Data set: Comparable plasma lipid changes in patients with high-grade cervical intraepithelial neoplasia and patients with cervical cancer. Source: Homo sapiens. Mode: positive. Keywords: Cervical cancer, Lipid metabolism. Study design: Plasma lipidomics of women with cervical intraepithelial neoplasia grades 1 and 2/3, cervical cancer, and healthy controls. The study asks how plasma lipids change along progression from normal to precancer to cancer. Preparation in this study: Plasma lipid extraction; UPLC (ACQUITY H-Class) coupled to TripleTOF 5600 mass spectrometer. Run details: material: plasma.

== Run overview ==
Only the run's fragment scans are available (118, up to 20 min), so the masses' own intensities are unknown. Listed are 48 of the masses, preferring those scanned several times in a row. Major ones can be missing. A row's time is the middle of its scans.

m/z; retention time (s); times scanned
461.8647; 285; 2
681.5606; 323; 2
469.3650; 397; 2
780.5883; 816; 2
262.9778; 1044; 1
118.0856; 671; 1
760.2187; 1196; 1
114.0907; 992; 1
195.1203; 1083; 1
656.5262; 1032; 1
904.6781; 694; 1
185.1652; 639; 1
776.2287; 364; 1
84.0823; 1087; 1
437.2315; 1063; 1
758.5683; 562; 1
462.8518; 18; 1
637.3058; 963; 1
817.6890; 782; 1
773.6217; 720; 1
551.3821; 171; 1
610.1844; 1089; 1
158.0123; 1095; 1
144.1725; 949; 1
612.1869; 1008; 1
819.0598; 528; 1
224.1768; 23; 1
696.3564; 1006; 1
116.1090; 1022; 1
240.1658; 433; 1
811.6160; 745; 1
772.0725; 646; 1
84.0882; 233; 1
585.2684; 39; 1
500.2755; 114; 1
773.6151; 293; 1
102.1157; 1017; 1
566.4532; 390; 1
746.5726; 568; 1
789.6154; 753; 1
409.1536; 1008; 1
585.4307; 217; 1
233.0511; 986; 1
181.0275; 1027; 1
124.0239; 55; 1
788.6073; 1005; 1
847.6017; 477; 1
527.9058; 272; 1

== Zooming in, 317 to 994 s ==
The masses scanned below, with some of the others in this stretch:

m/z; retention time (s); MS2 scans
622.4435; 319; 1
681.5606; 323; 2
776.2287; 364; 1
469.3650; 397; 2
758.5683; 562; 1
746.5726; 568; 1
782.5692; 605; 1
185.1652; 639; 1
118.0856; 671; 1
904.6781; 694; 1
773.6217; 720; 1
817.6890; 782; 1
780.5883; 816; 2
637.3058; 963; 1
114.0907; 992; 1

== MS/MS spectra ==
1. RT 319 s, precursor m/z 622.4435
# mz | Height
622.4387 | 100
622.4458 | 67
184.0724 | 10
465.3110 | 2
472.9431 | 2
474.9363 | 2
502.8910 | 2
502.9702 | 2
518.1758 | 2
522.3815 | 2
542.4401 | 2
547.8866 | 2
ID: Probably PC 24:0, C32H64NO8P, as [M+H]+.

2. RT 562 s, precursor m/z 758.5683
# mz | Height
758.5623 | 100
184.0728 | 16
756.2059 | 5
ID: Likely formula C42H80NO8P ([M+H]+, ion C42H81NO8P+). (p = 0.82).
Peaks:
184.0728 C5H15NO4P+
758.5623 precursor

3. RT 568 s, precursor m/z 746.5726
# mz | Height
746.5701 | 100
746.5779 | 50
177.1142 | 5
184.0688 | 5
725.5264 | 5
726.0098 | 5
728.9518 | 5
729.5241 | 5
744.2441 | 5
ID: Likely formula C41H80NO8P ([M+H]+, ion C41H81NO8P+).

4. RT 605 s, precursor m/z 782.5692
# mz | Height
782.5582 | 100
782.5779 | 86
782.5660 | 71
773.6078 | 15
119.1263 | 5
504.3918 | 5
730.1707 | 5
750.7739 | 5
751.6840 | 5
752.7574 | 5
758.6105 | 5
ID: Best ion formula, uncertain: C44H81NO8P+.

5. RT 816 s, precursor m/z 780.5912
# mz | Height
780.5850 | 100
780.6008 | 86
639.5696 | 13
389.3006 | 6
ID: Best ion formula, uncertain: C45H83NO7P+. (p = 0.83).
Peaks:
639.5696 C43H75O3+
780.5850 precursor

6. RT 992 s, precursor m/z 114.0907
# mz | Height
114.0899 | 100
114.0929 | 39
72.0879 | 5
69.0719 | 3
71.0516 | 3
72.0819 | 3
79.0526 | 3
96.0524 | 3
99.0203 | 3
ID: Best ion formula, uncertain: C6H12NO+.

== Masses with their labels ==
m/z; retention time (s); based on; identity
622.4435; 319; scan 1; likely PC 24:0, C32H64NO8P [M+H]+
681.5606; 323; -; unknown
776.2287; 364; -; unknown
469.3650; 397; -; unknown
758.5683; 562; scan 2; probably C42H80NO8P [M+H]+
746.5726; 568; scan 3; probably C41H80NO8P [M+H]+
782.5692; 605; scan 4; tentatively C44H81NO8P+
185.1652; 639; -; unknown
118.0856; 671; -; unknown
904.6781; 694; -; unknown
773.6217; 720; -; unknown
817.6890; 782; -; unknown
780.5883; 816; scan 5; tentatively C45H83NO7P+
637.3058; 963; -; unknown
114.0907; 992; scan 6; tentatively C6H12NO+